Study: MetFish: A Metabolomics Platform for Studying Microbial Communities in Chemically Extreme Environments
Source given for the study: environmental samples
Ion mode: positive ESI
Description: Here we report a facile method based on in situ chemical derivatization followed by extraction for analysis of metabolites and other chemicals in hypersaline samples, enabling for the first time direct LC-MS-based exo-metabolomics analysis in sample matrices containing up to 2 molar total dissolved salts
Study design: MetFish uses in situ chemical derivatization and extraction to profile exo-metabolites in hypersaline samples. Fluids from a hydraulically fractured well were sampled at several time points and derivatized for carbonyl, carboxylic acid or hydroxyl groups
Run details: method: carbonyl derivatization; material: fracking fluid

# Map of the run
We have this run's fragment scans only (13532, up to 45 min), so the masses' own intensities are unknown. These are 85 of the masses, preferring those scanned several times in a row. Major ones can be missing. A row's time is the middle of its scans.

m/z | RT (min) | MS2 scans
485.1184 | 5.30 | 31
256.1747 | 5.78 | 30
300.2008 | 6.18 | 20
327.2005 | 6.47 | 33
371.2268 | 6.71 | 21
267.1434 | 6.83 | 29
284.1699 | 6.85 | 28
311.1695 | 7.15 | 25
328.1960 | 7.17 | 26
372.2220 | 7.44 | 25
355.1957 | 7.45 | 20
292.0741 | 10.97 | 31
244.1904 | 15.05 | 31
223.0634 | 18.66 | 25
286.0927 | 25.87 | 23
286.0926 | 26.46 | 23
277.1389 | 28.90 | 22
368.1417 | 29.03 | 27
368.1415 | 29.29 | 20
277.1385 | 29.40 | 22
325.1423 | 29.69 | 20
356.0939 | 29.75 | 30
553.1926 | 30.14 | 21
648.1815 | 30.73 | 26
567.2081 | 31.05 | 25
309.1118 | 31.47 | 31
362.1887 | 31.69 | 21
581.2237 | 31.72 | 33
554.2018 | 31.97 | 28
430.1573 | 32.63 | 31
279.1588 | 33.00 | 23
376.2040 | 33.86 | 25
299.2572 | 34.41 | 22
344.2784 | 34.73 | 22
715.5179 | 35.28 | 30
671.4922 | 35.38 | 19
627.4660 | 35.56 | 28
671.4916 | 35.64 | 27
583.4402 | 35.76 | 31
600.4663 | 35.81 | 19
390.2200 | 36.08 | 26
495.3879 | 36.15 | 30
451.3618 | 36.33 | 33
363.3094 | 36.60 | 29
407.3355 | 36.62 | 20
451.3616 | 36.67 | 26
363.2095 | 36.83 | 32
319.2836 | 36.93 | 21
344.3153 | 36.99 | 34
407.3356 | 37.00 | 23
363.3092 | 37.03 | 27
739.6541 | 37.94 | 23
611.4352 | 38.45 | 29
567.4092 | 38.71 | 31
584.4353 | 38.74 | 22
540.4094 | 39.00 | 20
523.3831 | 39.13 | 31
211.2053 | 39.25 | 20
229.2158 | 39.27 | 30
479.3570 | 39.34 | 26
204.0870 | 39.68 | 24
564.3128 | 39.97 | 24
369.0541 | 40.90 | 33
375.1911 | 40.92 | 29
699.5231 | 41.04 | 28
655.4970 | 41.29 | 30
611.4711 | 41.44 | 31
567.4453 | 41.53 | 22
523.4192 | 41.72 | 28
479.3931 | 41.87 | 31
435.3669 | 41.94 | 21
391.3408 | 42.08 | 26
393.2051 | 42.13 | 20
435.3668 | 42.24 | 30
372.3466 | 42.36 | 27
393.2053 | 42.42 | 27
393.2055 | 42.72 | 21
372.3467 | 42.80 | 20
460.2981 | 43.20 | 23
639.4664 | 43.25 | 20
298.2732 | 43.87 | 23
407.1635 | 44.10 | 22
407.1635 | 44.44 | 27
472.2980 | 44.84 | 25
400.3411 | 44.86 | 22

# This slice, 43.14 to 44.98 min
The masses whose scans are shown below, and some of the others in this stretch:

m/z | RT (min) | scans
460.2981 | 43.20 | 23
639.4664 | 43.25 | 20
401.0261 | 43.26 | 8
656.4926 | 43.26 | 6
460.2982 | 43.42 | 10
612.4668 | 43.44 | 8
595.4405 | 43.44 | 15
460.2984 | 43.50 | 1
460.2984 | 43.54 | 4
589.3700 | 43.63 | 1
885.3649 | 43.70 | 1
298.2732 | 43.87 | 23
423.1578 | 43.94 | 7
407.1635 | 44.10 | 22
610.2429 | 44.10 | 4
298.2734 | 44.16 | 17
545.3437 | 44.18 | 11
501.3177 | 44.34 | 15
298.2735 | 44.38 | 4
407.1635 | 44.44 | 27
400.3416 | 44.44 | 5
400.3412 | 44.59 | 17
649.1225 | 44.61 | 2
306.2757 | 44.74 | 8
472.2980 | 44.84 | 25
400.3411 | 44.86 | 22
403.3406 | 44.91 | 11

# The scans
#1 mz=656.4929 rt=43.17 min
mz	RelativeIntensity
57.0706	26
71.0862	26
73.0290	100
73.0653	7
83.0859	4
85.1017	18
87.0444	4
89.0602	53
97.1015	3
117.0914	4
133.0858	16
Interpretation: Likely formula C33H66O11 ([M+NH4]+, ion C33H70NO11+).
Peak assignments:
- 57.0706 = C4H9+
- 71.0862 = C5H11+
- 73.0290 = C3H5O2+
- 73.0653 = C4H9O+
- 83.0859 = C6H11+
- 85.1017 = C6H13+
- 89.0602 = C4H9O2+
- 133.0858 = C6H13O3+
Chance of each structure for C33H66O11 [M+NH4]+:
- CCCCCCCCCCCCCOCCOCCOCCOCCOCCOCCOCCOCCOCCC(=O)OC, p=0.05
- CCCCCCCCCCCCCOCCOCCOCCOCCOCCOCCOCCOCCOCCOC(C)=O, p=0.05
- CCCCCCCCCCOCCOCCOCCOCCOCCOCCOCCOCCOCCC(=O)OC(C)(C)C, p=0.03
- not listed, p=0.87

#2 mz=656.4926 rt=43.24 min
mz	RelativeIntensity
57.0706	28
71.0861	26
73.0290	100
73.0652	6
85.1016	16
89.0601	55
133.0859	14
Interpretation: Likely formula C33H66O11 ([M+NH4]+, ion C33H70NO11+).
Peak assignments:
- 57.0706 = C4H9+
- 71.0861 = C5H11+
- 73.0290 = C3H5O2+
- 73.0652 = C4H9O+
- 85.1016 = C6H13+
- 89.0601 = C4H9O2+
- 133.0859 = C6H13O3+
Chance of each structure for C33H66O11 [M+NH4]+:
- CCCCCCCCCCCCCOCCOCCOCCOCCOCCOCCOCCOCCOCCC(=O)OC, p=0.05
- CCCCCCCCCCCCCOCCOCCOCCOCCOCCOCCOCCOCCOCCOC(C)=O, p=0.05
- CCCCCCCCCCOCCOCCOCCOCCOCCOCCOCCOCCOCCC(=O)OC(C)(C)C, p=0.03
- not listed, p=0.87

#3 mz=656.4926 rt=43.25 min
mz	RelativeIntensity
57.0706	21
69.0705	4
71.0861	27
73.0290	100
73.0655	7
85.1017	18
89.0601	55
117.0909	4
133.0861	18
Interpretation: Likely formula C33H66O11 ([M+NH4]+, ion C33H70NO11+).
Peak assignments:
- 57.0706 = C4H9+
- 71.0861 = C5H11+
- 73.0290 = C3H5O2+
- 73.0655 = C4H9O+
- 85.1017 = C6H13+
- 89.0601 = C4H9O2+
- 117.0909 = C6H13O2+
- 133.0861 = C6H13O3+
Chance of each structure for C33H66O11 [M+NH4]+:
- CCCCCCCCCCCCCOCCOCCOCCOCCOCCOCCOCCOCCOCCC(=O)OC, p=0.05
- CCCCCCCCCCCCCOCCOCCOCCOCCOCCOCCOCCOCCOCCOC(C)=O, p=0.05
- CCCCCCCCCCOCCOCCOCCOCCOCCOCCOCCOCCOCCC(=O)OC(C)(C)C, p=0.03
- not listed, p=0.87

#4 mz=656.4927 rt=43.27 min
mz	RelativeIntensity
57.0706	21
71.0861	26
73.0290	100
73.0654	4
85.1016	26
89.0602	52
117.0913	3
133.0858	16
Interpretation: Likely formula C33H66O11 ([M+NH4]+, ion C33H70NO11+).
Peak assignments:
- 57.0706 = C4H9+
- 71.0861 = C5H11+
- 73.0290 = C3H5O2+
- 73.0654 = C4H9O+
- 85.1016 = C6H13+
- 89.0602 = C4H9O2+
- 133.0858 = C6H13O3+
Chance of each structure for C33H66O11 [M+NH4]+:
- CCCCCCCCCCCCCOCCOCCOCCOCCOCCOCCOCCOCCOCCC(=O)OC, p=0.05
- CCCCCCCCCCCCCOCCOCCOCCOCCOCCOCCOCCOCCOCCOC(C)=O, p=0.05
- CCCCCCCCCCOCCOCCOCCOCCOCCOCCOCCOCCOCCC(=O)OC(C)(C)C, p=0.03
- not listed, p=0.87

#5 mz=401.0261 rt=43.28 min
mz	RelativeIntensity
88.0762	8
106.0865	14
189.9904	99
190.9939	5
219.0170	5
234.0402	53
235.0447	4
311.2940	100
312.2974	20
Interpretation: Low-mass fragments fit 106.0865 C4H12NO2+, 88.0762 C4H10NO+. Formula: undetermined. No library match.

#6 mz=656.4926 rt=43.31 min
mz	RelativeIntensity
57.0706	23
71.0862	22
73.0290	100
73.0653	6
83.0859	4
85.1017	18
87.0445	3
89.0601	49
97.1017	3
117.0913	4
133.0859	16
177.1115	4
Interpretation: Likely formula C33H66O11 ([M+NH4]+, ion C33H70NO11+).
Peak assignments:
- 57.0706 = C4H9+
- 71.0862 = C5H11+
- 73.0290 = C3H5O2+
- 73.0653 = C4H9O+
- 83.0859 = C6H11+
- 85.1017 = C6H13+
- 89.0601 = C4H9O2+
- 133.0859 = C6H13O3+
Chance of each structure for C33H66O11 [M+NH4]+:
- CCCCCCCCCCCCCOCCOCCOCCOCCOCCOCCOCCOCCOCCC(=O)OC, p=0.05
- CCCCCCCCCCCCCOCCOCCOCCOCCOCCOCCOCCOCCOCCOC(C)=O, p=0.05
- CCCCCCCCCCOCCOCCOCCOCCOCCOCCOCCOCCOCCC(=O)OC(C)(C)C, p=0.03
- not listed, p=0.87

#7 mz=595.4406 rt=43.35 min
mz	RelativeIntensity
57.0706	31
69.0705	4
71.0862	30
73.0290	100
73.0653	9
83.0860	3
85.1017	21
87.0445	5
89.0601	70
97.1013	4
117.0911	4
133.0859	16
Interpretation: Composition C31H63O10+; not identified further.
Peak assignments:
- 57.0706 = C4H9+
- 71.0862 = C5H11+
- 73.0290 = C3H5O2+
- 73.0653 = C4H9O+
- 85.1017 = C6H13+
- 87.0445 = C4H7O2+
- 89.0601 = C4H9O2+
- 97.1013 = C7H13+
- 133.0859 = C6H13O3+

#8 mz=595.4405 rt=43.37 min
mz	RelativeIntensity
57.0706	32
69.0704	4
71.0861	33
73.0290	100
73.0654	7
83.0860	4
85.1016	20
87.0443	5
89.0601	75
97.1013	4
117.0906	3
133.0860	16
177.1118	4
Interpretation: Composition C31H63O10+; not identified further.
Peak assignments:
- 57.0706 = C4H9+
- 71.0861 = C5H11+
- 73.0290 = C3H5O2+
- 73.0654 = C4H9O+
- 85.1016 = C6H13+
- 87.0443 = C4H7O2+
- 89.0601 = C4H9O2+
- 133.0860 = C6H13O3+

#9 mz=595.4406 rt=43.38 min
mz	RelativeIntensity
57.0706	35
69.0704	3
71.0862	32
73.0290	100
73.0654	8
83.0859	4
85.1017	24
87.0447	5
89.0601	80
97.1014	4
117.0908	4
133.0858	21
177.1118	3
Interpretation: Composition C31H63O10+; not identified further.
Peak assignments:
- 57.0706 = C4H9+
- 71.0862 = C5H11+
- 73.0290 = C3H5O2+
- 73.0654 = C4H9O+
- 83.0859 = C6H11+
- 85.1017 = C6H13+
- 87.0447 = C4H7O2+
- 89.0601 = C4H9O2+
- 97.1014 = C7H13+
- 117.0908 = C6H13O2+
- 133.0858 = C6H13O3+

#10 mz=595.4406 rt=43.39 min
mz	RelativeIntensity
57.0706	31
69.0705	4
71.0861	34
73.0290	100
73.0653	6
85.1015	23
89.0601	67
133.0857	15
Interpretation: Composition C31H63O10+; not identified further.
Peak assignments:
- 57.0706 = C4H9+
- 69.0705 = C5H9+
- 71.0861 = C5H11+
- 73.0290 = C3H5O2+
- 73.0653 = C4H9O+
- 85.1015 = C6H13+
- 89.0601 = C4H9O2+
- 133.0857 = C6H13O3+

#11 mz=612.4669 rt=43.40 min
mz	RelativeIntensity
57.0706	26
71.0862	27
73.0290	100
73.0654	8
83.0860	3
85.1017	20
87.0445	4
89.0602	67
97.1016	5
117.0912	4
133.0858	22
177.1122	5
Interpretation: Likely formula C31H62O10 ([M+NH4]+, ion C31H66NO10+).
Peak assignments:
- 57.0706 = C4H9+
- 71.0862 = C5H11+
- 73.0290 = C3H5O2+
- 73.0654 = C4H9O+
- 85.1017 = C6H13+
- 89.0602 = C4H9O2+
- 97.1016 = C7H13+
- 117.0912 = C6H13O2+
- 133.0858 = C6H13O3+
- 177.1122 = C8H17O4+

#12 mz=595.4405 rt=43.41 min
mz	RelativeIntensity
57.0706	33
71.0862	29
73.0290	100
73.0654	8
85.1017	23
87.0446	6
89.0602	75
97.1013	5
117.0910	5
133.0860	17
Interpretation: Appears at about the same time as scan 11, and the two masses fit one molecule, C31H62O10, as [M+NH4]+ there and [M+H]+ here. The ion is then C31H63O10+.
Peak assignments:
- 57.0706 = C4H9+
- 71.0862 = C5H11+
- 73.0290 = C3H5O2+
- 73.0654 = C4H9O+
- 85.1017 = C6H13+
- 87.0446 = C4H7O2+
- 89.0602 = C4H9O2+
- 97.1013 = C7H13+
- 117.0910 = C6H13O2+
- 133.0860 = C6H13O3+

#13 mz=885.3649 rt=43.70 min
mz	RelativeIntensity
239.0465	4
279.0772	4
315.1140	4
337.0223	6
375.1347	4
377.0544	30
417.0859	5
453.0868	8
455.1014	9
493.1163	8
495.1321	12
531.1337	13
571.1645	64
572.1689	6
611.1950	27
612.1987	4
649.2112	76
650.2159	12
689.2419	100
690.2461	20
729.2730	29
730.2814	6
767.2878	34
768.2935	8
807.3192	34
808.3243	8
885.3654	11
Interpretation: Tentative composition C53H59O8P2+. A better scan would help confirm this.

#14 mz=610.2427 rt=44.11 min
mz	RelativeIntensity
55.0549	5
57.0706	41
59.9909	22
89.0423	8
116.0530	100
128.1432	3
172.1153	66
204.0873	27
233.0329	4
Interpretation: Low-mass fragments fit 57.0706 C4H9+, 55.0549 C4H7+. Formula: undetermined. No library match.

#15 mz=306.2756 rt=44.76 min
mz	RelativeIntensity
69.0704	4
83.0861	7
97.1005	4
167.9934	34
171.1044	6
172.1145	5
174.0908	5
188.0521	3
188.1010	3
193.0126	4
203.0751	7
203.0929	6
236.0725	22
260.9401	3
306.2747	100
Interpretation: Low-mass fragments fit 83.0861 C6H11+, 69.0704 C5H9+. Formula: undetermined. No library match.

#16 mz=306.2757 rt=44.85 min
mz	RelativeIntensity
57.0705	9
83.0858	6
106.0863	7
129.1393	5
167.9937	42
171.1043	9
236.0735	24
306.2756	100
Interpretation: Low-mass fragments fit 129.1393 C7H17N2+, 106.0863 C4H12NO2+, 83.0858 C6H11+, 57.0705 C4H9+. Formula: undetermined. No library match.

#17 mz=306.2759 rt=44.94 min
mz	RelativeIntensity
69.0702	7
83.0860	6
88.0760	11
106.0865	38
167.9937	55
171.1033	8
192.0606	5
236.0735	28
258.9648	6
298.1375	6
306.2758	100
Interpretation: Low-mass fragments fit 106.0865 C4H12NO2+, 88.0760 C4H10NO+, 83.0860 C6H11+, 69.0702 C5H9+. Formula: undetermined. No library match.

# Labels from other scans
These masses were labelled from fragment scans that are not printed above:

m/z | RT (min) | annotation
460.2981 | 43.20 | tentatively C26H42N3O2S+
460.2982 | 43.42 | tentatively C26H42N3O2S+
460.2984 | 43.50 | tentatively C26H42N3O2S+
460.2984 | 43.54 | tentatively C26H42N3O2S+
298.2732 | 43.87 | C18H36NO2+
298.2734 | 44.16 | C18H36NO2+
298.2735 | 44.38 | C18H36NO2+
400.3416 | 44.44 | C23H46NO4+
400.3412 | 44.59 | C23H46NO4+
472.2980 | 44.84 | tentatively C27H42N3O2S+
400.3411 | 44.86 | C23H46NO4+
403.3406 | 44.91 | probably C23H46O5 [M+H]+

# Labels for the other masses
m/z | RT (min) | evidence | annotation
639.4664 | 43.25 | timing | probably [M+H]+ of the molecule that gives 656.4926 (C33H66O11)
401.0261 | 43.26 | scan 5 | unknown
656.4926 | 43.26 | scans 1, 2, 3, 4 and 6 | probably C33H66O11 [M+NH4]+
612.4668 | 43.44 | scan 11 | probably C31H62O10 [M+NH4]+
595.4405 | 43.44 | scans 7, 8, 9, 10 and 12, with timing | probably [M+H]+ of the molecule that gives 612.4668 (C31H62O10)
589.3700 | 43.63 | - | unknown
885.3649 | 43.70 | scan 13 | tentatively C53H59O8P2+
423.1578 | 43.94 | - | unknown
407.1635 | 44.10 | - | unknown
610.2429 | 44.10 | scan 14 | unknown
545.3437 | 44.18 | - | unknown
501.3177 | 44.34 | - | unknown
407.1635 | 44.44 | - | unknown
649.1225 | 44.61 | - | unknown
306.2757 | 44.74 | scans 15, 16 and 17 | unknown

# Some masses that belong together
- At 43.26 min, 2 masses probably come from one molecule, C33H66O11: 656.4926 [M+NH4]+ and 639.4664 [M+H]+.
- At 43.44 min, 2 masses probably come from one molecule, C31H62O10: 612.4668 [M+NH4]+ and 595.4405 [M+H]+.